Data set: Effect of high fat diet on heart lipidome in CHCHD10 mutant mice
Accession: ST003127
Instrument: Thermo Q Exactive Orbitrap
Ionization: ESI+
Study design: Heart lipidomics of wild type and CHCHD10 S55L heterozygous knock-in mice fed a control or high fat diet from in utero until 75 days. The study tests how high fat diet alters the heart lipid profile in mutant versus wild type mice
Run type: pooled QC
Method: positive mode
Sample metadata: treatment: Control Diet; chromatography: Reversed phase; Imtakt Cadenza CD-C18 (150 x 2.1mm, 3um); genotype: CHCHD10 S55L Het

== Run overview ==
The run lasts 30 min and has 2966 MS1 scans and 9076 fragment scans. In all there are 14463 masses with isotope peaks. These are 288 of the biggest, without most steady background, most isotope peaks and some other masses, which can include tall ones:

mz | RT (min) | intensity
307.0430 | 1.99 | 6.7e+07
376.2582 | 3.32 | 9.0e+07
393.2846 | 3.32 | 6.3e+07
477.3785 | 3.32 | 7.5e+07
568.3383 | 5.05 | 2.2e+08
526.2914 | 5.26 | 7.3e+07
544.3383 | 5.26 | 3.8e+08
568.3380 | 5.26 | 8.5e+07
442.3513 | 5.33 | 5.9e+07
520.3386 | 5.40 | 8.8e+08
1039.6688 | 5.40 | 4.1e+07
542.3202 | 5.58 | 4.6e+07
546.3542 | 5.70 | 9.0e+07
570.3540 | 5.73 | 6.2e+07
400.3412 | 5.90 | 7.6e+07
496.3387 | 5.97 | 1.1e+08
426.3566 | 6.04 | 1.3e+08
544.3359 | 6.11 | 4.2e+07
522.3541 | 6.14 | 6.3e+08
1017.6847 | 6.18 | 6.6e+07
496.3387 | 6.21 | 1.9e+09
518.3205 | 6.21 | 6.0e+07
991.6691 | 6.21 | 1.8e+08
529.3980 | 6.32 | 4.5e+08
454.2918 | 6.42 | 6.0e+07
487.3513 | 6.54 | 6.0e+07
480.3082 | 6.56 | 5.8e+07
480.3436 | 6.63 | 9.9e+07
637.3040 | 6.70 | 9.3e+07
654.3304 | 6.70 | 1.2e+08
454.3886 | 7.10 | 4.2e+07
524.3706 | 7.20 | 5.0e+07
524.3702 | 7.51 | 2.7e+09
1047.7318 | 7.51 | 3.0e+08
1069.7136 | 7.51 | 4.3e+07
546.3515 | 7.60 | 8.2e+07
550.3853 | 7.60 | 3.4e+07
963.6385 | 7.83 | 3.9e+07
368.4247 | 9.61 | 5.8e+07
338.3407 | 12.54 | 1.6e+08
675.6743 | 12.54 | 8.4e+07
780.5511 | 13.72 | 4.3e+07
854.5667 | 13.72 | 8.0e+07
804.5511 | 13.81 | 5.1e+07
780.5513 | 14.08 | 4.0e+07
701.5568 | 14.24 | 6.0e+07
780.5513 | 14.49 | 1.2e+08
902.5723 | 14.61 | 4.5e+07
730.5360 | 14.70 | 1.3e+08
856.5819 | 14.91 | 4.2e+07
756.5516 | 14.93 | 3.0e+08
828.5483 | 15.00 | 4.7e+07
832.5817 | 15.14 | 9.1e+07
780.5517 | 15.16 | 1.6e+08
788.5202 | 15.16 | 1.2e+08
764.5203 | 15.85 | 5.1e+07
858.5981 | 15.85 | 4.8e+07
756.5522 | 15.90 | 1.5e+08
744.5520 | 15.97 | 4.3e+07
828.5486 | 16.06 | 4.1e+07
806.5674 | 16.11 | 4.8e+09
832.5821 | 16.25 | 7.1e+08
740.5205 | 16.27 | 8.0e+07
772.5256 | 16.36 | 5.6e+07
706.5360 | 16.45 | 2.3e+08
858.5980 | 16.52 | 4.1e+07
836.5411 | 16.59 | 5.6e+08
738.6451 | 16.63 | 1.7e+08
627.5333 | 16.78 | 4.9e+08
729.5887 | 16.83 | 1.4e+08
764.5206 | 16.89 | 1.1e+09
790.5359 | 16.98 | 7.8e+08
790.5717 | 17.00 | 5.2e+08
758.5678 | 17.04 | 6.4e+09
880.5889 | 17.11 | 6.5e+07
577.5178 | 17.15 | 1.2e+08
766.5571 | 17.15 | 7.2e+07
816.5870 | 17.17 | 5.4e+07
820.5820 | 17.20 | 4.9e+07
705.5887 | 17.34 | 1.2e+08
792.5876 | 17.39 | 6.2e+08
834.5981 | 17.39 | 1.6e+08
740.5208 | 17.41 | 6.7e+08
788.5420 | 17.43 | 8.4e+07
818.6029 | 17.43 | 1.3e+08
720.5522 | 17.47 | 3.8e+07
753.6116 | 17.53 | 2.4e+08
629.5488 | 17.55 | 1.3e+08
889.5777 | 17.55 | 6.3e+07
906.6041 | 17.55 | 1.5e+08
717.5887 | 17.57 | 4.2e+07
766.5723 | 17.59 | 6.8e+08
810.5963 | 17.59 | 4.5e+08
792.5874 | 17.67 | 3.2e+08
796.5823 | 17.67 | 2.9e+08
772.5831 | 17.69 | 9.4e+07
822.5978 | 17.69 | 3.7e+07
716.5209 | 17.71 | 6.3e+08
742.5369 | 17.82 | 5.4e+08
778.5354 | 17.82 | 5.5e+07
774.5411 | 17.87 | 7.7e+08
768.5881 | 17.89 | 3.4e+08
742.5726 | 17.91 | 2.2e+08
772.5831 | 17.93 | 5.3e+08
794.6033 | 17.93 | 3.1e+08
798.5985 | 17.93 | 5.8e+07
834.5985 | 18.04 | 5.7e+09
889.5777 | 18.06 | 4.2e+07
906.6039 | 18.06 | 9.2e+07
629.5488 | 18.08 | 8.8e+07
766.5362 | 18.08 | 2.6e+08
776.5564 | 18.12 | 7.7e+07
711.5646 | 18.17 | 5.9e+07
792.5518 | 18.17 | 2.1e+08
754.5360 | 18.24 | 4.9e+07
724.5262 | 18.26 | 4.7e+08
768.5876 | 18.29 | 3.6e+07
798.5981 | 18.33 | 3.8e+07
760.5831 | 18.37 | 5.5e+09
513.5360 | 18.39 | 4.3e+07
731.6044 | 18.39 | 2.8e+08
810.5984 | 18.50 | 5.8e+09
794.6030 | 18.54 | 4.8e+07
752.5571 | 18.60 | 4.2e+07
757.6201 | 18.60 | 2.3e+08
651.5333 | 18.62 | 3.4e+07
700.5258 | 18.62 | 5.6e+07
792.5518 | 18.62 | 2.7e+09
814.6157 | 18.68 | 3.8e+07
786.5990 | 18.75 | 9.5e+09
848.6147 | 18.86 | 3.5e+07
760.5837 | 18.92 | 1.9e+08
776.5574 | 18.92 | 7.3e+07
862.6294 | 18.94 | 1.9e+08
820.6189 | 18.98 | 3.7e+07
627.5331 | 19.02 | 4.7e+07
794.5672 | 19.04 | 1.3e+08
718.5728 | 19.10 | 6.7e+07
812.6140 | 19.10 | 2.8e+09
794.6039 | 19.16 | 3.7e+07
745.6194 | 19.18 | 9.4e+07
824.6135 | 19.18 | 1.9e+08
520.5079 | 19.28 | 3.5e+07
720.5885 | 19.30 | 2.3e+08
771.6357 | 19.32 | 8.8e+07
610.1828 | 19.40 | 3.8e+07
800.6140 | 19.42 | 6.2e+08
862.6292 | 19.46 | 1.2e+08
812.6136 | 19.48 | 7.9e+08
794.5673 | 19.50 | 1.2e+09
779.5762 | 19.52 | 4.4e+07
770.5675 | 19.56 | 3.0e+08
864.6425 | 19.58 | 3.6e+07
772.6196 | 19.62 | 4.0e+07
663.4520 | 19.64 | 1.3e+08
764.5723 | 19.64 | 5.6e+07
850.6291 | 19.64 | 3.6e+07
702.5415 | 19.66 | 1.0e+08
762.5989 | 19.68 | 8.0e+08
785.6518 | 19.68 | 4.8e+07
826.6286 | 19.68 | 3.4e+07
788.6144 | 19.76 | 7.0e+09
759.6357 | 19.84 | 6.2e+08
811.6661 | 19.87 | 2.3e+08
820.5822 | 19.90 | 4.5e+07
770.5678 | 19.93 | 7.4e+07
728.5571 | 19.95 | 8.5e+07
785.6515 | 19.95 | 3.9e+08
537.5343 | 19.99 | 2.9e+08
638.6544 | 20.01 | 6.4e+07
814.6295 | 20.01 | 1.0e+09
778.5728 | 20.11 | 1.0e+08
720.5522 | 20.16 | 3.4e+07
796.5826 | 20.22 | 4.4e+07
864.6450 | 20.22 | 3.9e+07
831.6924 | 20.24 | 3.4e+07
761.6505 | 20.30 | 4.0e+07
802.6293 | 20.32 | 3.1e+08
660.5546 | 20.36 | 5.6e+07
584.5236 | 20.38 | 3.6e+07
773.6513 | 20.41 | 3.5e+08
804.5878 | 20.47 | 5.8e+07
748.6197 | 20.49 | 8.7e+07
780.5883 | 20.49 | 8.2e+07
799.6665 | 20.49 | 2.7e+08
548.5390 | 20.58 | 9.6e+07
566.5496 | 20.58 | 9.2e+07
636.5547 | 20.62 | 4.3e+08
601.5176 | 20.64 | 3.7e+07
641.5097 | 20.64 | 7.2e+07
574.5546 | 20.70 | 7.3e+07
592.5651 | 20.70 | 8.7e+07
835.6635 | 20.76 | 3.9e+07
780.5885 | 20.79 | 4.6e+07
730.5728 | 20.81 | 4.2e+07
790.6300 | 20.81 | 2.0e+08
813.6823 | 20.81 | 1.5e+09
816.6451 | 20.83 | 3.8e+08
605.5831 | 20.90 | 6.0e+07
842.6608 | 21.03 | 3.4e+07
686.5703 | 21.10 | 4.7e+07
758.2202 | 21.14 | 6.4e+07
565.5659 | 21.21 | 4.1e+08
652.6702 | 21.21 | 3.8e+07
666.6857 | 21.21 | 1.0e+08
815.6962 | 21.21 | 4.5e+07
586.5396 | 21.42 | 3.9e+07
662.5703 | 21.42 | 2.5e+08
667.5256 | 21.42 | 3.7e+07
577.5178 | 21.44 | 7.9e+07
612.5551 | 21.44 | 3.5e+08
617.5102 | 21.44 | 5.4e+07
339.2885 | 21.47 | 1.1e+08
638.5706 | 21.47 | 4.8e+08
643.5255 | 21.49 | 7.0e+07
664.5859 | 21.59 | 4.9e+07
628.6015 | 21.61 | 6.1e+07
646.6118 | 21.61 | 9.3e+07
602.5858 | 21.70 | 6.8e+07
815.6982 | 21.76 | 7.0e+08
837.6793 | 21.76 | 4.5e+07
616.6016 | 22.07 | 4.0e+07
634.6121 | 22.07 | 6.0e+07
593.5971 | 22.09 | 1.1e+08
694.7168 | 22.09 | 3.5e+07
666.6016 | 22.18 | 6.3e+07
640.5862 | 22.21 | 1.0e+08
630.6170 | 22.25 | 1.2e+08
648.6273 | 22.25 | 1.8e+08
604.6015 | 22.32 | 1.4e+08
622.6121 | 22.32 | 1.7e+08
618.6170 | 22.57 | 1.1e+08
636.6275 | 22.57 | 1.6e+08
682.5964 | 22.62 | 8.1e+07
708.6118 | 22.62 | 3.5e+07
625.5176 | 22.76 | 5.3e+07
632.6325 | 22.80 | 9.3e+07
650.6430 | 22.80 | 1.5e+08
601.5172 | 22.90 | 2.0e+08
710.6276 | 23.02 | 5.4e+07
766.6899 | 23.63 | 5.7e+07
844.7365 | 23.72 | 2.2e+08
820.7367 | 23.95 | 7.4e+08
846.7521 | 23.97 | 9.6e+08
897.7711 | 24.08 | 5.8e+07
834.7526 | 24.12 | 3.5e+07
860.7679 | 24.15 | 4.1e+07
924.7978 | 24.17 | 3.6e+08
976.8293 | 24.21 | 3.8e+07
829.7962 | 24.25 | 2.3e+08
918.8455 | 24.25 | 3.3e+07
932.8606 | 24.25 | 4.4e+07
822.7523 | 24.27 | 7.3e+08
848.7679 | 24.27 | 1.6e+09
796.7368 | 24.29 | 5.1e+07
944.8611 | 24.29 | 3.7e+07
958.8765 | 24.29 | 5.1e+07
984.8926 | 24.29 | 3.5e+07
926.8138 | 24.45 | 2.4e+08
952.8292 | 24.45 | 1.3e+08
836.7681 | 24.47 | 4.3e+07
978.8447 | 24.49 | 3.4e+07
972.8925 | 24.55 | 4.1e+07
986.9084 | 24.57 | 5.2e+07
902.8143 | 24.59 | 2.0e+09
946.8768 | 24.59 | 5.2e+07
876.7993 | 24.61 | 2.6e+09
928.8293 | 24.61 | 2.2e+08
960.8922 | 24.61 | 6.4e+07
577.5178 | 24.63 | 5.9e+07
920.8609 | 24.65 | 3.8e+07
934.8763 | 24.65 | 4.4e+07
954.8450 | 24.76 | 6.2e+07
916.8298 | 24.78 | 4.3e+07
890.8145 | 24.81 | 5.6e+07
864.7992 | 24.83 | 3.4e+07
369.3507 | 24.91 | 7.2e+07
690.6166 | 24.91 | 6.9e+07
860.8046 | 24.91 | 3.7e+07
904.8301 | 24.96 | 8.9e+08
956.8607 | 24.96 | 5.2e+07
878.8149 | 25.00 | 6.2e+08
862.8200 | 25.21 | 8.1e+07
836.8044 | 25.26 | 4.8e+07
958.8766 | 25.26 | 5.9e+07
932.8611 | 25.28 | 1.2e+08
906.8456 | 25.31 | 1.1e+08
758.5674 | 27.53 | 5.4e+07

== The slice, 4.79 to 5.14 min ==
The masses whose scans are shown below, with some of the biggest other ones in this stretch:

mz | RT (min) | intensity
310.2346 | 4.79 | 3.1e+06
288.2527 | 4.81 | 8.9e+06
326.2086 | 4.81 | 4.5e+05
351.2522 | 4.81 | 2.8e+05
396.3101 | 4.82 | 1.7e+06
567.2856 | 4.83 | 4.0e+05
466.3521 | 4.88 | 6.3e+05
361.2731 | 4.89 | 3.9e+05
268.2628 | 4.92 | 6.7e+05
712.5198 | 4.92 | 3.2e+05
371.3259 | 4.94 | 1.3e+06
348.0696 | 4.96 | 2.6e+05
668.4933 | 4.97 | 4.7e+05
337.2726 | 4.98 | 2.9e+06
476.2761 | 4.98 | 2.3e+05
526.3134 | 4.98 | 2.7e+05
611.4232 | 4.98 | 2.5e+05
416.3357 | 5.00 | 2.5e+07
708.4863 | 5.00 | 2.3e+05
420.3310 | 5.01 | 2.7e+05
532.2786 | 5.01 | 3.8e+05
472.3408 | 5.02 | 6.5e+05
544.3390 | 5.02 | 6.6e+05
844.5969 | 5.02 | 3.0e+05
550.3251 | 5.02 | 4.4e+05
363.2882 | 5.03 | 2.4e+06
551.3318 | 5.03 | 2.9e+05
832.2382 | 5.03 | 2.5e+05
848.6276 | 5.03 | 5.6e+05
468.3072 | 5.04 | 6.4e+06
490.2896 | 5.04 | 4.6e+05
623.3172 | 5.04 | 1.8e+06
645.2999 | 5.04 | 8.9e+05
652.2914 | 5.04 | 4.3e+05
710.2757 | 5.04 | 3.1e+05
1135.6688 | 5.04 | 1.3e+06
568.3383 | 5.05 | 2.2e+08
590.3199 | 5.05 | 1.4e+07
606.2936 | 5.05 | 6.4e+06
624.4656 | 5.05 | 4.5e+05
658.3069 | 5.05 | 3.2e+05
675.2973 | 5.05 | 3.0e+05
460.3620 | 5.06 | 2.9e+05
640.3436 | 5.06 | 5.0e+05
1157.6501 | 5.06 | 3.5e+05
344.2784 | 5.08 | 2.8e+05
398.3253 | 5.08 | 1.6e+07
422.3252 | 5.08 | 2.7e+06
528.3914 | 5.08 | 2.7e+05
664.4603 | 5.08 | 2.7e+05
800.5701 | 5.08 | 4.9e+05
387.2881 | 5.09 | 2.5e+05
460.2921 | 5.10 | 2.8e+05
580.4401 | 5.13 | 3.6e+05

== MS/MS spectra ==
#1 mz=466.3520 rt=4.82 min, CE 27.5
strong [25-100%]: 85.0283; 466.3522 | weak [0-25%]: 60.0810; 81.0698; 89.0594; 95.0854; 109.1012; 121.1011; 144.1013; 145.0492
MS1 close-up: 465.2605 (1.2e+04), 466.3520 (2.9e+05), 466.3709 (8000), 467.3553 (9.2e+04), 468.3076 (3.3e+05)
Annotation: [M+H]+ of CAR 20:3;O, C27H47NO5 (rule-based lipid annotation).
Fragment ions: 466.3522: C27H48NO5+ (precursor); 145.0492: C6H9O4+; 144.1013: C7H14NO2+; 121.1011: C9H13+; 109.1012: C8H13+; 95.0854: C7H11+; 85.0283: C4H5O2+; 81.0698: C6H9+; 60.0810: C3H10N+

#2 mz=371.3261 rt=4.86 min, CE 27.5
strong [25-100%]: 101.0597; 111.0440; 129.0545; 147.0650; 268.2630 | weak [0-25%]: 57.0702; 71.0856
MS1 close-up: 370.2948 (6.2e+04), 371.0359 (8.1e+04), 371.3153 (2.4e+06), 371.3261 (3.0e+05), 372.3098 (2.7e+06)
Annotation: Best ion formula, uncertain: C21H43N2O3+. This spectrum alone may not be enough to confirm it. The spectrum may be mixed.
Fragment ions: 268.2630: C17H34NO+; 129.0545: C6H9O3+; 111.0440: C6H7O2+; 101.0597: C5H9O2+; 71.0856: C5H11+; 57.0702: C4H9+

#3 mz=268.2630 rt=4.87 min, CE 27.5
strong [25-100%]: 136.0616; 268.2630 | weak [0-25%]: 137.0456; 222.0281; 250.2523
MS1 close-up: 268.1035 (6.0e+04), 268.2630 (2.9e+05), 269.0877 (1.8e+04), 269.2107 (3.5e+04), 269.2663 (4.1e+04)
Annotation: Neutral losses: H2O to 250.2523.

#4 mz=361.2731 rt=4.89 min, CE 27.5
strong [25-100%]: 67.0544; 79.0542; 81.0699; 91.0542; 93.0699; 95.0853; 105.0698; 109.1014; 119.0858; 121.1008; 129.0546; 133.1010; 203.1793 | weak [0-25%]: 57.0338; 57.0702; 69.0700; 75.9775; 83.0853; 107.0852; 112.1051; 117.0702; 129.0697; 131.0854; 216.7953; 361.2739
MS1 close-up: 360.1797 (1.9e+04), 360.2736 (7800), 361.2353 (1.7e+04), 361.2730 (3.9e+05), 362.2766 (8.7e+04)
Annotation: Composition C23H37O3+; not identified further.
Fragment ions: 361.2739: C23H37O3+ (precursor); 203.1793: C15H23+; 133.1010: C10H13+; 131.0854: C10H11+; 129.0697: C10H9+; 129.0546: C6H9O3+; 121.1008: C9H13+; 119.0858: C9H11+; 117.0702: C9H9+; 109.1014: C8H13+; 107.0852: C8H11+; 105.0698: C8H9+; 95.0853: C7H11+; 93.0699: C7H9+; 91.0542: C7H7+; 83.0853: C6H11+; 81.0699: C6H9+; 79.0542: C6H7+; 69.0700: C5H9+; 67.0544: C5H7+; 57.0702: C4H9+; 57.0338: C3H5O+

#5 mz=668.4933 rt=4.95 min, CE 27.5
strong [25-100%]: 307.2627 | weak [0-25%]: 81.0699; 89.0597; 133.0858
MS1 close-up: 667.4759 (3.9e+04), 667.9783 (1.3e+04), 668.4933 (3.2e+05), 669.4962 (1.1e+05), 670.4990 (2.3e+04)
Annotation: C34H70NO11+; most likely C34H66O11 as [M+NH4]+. No structure assigned.
Fragment ions: 307.2627: C20H35O2+; 133.0858: C6H13O3+; 89.0597: C4H9O2+; 81.0699: C6H9+
Candidates for C34H66O11 [M+NH4]+, with the chance of each: CCCCCCC(O)CC=CCCCCCCCC(=O)OCCOCCOCCOCCOCCOCCOCCOCCO (in silico) (12%); something else (88%)

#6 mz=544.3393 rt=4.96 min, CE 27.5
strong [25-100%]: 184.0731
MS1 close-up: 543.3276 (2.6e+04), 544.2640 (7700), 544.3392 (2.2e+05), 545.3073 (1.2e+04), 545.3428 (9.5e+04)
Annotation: Likely the lipid LPC 20:4 (C28H50NO7P, [M+H]+).

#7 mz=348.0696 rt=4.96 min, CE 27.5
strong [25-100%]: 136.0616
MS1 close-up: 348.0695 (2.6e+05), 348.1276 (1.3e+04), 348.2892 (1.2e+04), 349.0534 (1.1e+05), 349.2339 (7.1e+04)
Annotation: Likely adenosine 5'-monophosphate, Nc1ncnc2c1ncn2C1OC(COP(=O)(O)O)C(O)C1O or a close isomer (C10H14N5O7P, [M+H]+).
Fragment ions: 136.0616: C5H6N5+
Candidates for C10H14N5O7P [M+H]+, with the chance of each: adenosine 5'-monophosphate, Nc1ncnc2c1ncn2C1OC(COP(=O)(O)O)C(O)C1O (40%); 3'-AMP, Nc1ncnc2c1ncn2C1OC(CO)C(OP(=O)(O)O)C1O (3%); something else (57%)

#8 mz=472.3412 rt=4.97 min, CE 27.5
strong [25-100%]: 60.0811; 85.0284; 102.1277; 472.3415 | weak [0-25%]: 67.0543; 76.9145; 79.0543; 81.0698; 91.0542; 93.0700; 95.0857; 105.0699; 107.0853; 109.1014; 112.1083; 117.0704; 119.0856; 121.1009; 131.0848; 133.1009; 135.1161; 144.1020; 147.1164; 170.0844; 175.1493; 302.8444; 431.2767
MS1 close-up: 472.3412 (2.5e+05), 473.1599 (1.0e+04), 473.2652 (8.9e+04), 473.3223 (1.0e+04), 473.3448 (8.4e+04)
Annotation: Composition C29H46NO4+; not identified further.
Fragment ions: 472.3415: C29H46NO4+ (precursor); 147.1164: C11H15+; 144.1020: C7H14NO2+; 135.1161: C10H15+; 133.1009: C10H13+; 131.0848: C10H11+; 121.1009: C9H13+; 119.0856: C9H11+; 117.0704: C9H9+; 109.1014: C8H13+; 107.0853: C8H11+; 105.0699: C8H9+; 102.1277: C6H16N+; 95.0857: C7H11+; 93.0700: C7H9+; 91.0542: C7H7+; 85.0284: C4H5O2+; 81.0698: C6H9+; 79.0543: C6H7+; 67.0543: C5H7+; 60.0811: C3H10N+

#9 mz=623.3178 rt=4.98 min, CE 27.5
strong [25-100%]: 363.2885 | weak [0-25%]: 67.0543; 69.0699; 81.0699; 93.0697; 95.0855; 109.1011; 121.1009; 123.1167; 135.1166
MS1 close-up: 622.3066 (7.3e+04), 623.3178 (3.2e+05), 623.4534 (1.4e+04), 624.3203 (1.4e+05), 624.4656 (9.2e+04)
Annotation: Likely the lipid LPI 20:3 (C29H51O12P, [M+H]+).
Fragment ions: 363.2885: C23H39O3+; 135.1166: C10H15+; 123.1167: C9H15+; 121.1009: C9H13+; 109.1011: C8H13+; 95.0855: C7H11+; 93.0697: C7H9+; 81.0699: C6H9+; 69.0699: C5H9+; 67.0543: C5H7+

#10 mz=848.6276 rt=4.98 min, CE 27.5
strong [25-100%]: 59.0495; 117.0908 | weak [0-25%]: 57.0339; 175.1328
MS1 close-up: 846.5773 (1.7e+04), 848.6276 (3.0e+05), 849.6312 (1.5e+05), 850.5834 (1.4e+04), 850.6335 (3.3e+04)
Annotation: Likely CC(O)COC(C)COC(C)COC(C)COC(C)COC(C)COC(C)COC(C)COC(C)COC(C)COC(C)COC(C)COC(C)COC(C)CO (C42H86O15, [M+NH4]+).
Fragment ions: 175.1328: C9H19O3+; 117.0908: C6H13O2+; 59.0495: C3H7O+; 57.0339: C3H5O+
Candidates for C42H86O15 [M+NH4]+, with the chance of each: CC(O)COC(C)COC(C)COC(C)COC(C)COC(C)COC(C)COC(C)COC(C)COC(C)COC(C)COC(C)COC(C)COC(C)CO (79%); something else (21%)

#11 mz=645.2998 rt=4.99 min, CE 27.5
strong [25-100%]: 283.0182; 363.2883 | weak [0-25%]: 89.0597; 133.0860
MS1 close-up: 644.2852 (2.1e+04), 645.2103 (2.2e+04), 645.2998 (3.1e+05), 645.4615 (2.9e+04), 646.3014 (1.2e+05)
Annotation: Appears at about the same time as scan 9, and the two masses fit one molecule, C29H51O12P, as [M+H]+ there and [M+Na]+ here. A weak lead: LPI 20:3, C29H51O12P, [M+Na]+. Another ion of the same compound would help confirm this.
Fragment ions: 363.2883: C23H39O3+; 283.0182: C6H13NaO9P+; 133.0860: C6H13O3+; 89.0597: C4H9O2+

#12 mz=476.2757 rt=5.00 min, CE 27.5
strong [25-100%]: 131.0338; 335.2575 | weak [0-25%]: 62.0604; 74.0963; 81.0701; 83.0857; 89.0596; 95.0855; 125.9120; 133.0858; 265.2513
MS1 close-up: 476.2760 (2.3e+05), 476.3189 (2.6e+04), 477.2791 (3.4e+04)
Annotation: Level 3: LPE 18:3 | C23H42NO7P | [M+H]+.
Fragment ions: 335.2575: C21H35O3+; 265.2513: C18H33O+; 133.0858: C6H13O3+; 131.0338: C5H7O4+; 95.0855: C7H11+; 89.0596: C4H9O2+; 83.0857: C6H11+; 81.0701: C6H9+; 74.0963: C4H12N+; 62.0604: C2H8NO+

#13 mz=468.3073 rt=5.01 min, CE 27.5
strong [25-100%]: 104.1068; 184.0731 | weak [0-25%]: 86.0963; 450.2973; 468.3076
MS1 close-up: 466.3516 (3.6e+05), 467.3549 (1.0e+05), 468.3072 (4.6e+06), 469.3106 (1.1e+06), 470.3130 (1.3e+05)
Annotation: Lipid: LPC 14:0 (C22H46NO7P, [M+H]+).
Fragment ions: 468.3076: C22H47NO7P+ (precursor); 450.2973: C22H45NO6P+; 104.1068: C5H14NO+; 86.0963: C5H12N+

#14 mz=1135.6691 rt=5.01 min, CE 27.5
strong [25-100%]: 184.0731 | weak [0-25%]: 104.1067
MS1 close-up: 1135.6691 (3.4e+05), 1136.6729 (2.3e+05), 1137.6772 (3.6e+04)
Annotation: Likely the lipid LPC 22:6 (C30H50NO7P, [2M+H]+). Another ion of the same compound would help confirm this.
Fragment ions: 104.1067: C5H14NO+

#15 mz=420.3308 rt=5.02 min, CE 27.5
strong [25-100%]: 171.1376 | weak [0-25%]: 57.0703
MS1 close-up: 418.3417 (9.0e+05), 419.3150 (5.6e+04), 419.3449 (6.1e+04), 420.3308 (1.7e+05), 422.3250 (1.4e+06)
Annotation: C22H46NO6+; most likely C22H42O6 as [M+NH4]+. No structure assigned.
Fragment ions: 171.1376: C10H19O2+; 57.0703: C4H9+

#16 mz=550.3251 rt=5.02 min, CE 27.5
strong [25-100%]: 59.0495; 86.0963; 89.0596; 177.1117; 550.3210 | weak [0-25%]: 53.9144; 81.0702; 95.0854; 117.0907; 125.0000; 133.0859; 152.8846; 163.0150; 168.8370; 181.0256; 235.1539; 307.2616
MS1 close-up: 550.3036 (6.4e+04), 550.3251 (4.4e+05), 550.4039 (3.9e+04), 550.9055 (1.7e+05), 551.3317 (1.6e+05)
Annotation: By mass alone: 133.0859 C6H13O3+, 117.0907 C6H13O2+, 95.0854 C7H11+, 89.0596 C4H9O2+, 86.0963 C5H12N+, 81.0702 C6H9+, 59.0495 C3H7O+. Often a marker: 89.0596 (polyethylene glycol unit), 86.0963 (leucine or isoleucine immonium); isomers are possible. Candidate ion formulas, none certain: C28H50NNaO6P+, score 0.11.

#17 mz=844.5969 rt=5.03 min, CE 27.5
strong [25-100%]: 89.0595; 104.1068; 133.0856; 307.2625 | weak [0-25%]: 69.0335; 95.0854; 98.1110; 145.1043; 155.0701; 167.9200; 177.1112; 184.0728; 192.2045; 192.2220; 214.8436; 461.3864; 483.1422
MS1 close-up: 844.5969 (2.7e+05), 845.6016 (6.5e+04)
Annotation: By mass alone: 155.0701 C8H11O3+, 133.0856 C6H13O3+, 104.1068 C5H14NO+, 95.0854 C7H11+, 89.0595 C4H9O2+, 69.0335 C4H5O+. Often a marker: 133.0856 (polyethylene glycol unit), 104.1068 (choline), 89.0595 (polyethylene glycol unit); isomers are possible.

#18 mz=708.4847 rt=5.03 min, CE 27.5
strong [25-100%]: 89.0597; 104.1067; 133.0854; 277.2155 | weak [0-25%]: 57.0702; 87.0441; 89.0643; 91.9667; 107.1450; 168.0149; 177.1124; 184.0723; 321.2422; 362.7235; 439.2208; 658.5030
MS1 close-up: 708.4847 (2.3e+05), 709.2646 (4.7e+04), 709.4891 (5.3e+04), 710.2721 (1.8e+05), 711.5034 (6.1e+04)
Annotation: By mass alone: 133.0854 C6H13O3+, 104.1067 C5H14NO+, 89.0597 C4H9O2+, 87.0441 C4H7O2+, 57.0702 C4H9+. Often a marker: 133.0854 (polyethylene glycol unit), 104.1067 (choline), 89.0597 (polyethylene glycol unit); isomers are possible.

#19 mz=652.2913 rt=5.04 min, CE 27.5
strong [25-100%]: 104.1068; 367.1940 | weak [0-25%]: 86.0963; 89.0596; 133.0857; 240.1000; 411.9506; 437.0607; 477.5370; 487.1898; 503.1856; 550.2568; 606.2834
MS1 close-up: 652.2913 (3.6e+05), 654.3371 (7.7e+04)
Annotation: By mass alone: 133.0857 C6H13O3+, 104.1068 C5H14NO+, 89.0596 C4H9O2+, 86.0963 C5H12N+. Often a marker: 104.1068 (choline); isomers are possible.

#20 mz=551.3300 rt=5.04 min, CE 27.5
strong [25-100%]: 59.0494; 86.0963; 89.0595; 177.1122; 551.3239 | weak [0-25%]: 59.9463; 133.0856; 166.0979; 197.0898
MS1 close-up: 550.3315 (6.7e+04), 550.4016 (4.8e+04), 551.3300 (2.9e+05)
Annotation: By mass alone: 133.0856 C6H13O3+, 89.0595 C4H9O2+, 86.0963 C5H12N+, 59.0494 C3H7O+. Often a marker: 133.0856 (polyethylene glycol unit), 89.0595 (polyethylene glycol unit), 86.0963 (leucine or isoleucine immonium); isomers are possible.

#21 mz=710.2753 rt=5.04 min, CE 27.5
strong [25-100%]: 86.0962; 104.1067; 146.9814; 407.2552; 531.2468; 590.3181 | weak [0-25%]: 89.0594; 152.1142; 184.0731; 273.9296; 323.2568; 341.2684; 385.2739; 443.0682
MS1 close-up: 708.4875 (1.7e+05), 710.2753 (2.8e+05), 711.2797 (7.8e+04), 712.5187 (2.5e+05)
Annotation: By mass alone: 104.1067 C5H14NO+, 89.0594 C4H9O2+, 86.0962 C5H12N+. Often a marker: 104.1067 (choline); isomers are possible.

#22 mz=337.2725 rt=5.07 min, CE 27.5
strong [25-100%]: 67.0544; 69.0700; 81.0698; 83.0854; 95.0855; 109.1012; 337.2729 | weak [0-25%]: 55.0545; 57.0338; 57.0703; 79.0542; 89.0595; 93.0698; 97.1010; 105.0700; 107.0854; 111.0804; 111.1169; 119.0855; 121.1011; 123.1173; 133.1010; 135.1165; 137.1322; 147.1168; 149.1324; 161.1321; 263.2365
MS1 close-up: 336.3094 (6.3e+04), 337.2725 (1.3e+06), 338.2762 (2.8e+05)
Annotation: Composition C21H37O3+; not identified further.
Fragment ions: 337.2729: C21H37O3+ (precursor); 263.2365: C18H31O+; 161.1321: C12H17+; 149.1324: C11H17+; 147.1168: C11H15+; 137.1322: C10H17+; 135.1165: C10H15+; 133.1010: C10H13+; 123.1173: C9H15+; 121.1011: C9H13+; 119.0855: C9H11+; 111.1169: C8H15+; 111.0804: C7H11O+; 109.1012: C8H13+; 107.0854: C8H11+; 105.0700: C8H9+; 97.1010: C7H13+; 95.0855: C7H11+; 93.0698: C7H9+; 83.0854: C6H11+; 81.0698: C6H9+; 79.0542: C6H7+; 69.0700: C5H9+; 67.0544: C5H7+; 57.0703: C4H9+; 57.0338: C3H5O+; 55.0545: C4H7+

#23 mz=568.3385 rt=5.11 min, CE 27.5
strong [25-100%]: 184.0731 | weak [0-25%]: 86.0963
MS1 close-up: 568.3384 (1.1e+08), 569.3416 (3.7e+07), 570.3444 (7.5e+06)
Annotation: Comes out with scan 14, and the two masses fit one molecule, C30H50NO7P, as [2M+H]+ there and [M+H]+ here. Likely the lipid LPC 22:6 (C30H50NO7P, [M+H]+).
Fragment ions: 86.0963: C5H12N+

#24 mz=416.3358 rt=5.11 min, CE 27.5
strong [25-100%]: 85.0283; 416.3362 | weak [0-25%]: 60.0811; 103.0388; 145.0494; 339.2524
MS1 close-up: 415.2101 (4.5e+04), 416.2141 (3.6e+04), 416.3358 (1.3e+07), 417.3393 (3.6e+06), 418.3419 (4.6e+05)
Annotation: Lipid: CAR 16:0;O (C23H45NO5, [M+H]+). The places of the oxygens and of any double bond are not determined.
Fragment ions: 416.3362: C23H46NO5+ (precursor); 339.2524: C20H35O4+; 145.0494: C6H9O4+; 103.0388: C4H7O3+; 85.0283: C4H5O2+; 60.0811: C3H10N+

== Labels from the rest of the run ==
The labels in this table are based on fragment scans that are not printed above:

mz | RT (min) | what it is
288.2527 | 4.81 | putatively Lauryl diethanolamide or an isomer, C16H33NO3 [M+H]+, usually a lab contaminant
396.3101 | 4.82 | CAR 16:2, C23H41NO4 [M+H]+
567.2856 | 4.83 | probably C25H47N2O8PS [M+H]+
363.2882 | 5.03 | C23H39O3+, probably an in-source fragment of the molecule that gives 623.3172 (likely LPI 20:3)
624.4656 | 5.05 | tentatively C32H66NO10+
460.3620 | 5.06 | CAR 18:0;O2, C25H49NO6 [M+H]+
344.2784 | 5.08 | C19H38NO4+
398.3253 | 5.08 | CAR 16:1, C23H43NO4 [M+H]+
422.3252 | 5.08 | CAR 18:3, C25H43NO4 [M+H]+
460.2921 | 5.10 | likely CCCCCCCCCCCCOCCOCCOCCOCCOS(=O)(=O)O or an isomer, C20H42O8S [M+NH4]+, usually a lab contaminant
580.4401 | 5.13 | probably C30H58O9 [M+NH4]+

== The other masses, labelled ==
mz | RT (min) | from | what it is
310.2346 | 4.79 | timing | probably [M+Na]+ of the molecule that gives 288.2527 (putatively Lauryl diethanolamide or an isomer), usually a lab contaminant
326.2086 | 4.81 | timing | probably [M+K]+ of the molecule that gives 288.2527 (putatively Lauryl diethanolamide or an isomer), usually a lab contaminant
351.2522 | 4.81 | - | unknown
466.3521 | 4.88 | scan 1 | CAR 20:3;O, C27H47NO5 [M+H]+
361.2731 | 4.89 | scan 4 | C23H37O3+
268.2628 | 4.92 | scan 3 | unknown
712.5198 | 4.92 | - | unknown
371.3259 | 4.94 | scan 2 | tentatively C21H43N2O3+ (the spectrum may be mixed)
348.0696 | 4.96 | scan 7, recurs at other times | likely adenosine 5'-monophosphate or an isomer, C10H14N5O7P [M+H]+ (perhaps background, or a peak's tail)
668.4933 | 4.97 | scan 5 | probably C34H66O11 [M+NH4]+
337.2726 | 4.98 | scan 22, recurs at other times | C21H37O3+ (perhaps background, or a peak's tail)
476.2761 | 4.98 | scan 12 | LPE 18:3, C23H42NO7P [M+H]+
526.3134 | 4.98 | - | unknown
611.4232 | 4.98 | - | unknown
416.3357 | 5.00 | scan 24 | CAR 16:0;O, C23H45NO5 [M+H]+
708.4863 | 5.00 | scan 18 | unknown
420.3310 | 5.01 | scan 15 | probably C22H42O6 [M+NH4]+
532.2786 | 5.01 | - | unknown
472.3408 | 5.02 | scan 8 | C29H46NO4+
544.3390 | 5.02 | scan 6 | likely LPC 20:4, C28H50NO7P [M+H]+
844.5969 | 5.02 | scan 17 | unknown
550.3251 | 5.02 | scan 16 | unknown
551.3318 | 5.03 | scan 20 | unknown
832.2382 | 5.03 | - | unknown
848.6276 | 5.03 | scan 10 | likely CC(O)COC(C)COC(C)COC(C)COC(C)COC(C)COC(C)COC(C)COC(C)COC(C)COC(C)COC(C)COC(C)COC(C)CO, C42H86O15 [M+NH4]+, usually a lab contaminant
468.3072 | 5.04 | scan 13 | LPC 14:0, C22H46NO7P [M+H]+
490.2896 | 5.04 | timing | probably [M+Na]+ of the molecule that gives 468.3072 (LPC 14:0)
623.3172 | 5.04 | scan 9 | likely LPI 20:3, C29H51O12P [M+H]+
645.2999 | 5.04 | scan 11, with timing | probably [M+Na]+ of the molecule that gives 623.3172 (likely LPI 20:3)
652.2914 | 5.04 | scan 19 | unknown
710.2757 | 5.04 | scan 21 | unknown
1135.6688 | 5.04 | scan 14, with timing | probably [2M+H]+ of the molecule that gives 568.3383 (likely LPC 22:6)
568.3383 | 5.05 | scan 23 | likely LPC 22:6, C30H50NO7P [M+H]+
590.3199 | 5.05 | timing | probably [M+Na]+ of the molecule that gives 568.3383 (likely LPC 22:6)
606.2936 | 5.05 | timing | probably [M+K]+ of the molecule that gives 568.3383 (likely LPC 22:6)
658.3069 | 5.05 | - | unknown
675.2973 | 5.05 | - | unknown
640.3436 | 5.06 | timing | probably [M+NH4]+ of the molecule that gives 623.3172 (likely LPI 20:3)
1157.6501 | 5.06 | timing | probably [2M+Na]+ of the molecule that gives 568.3383 (likely LPC 22:6)
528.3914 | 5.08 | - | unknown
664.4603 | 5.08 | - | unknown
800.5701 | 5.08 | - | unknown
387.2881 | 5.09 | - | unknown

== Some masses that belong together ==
- At 4.81 min, 3 masses probably come from one molecule, putatively Lauryl diethanolamide or an isomer (C16H33NO3), usually a lab contaminant: 288.2527 [M+H]+, 310.2346 [M+Na]+ and 326.2086 [M+K]+.
- At 5.04 min, 2 masses probably come from one molecule, LPC 14:0 (C22H46NO7P): 468.3072 [M+H]+ and 490.2896 [M+Na]+.
- At 5.04 min, 4 masses probably come from one molecule, likely LPI 20:3 (C29H51O12P): 623.3172 [M+H]+, 645.2999 [M+Na]+, 640.3436 [M+NH4]+ and 363.2882 fragment.
- At 5.05 min, 5 masses probably come from one molecule, likely LPC 22:6 (C30H50NO7P): 568.3383 [M+H]+, 590.3199 [M+Na]+, 606.2936 [M+K]+, 1135.6688 [2M+H]+ and 1157.6501 [2M+Na]+.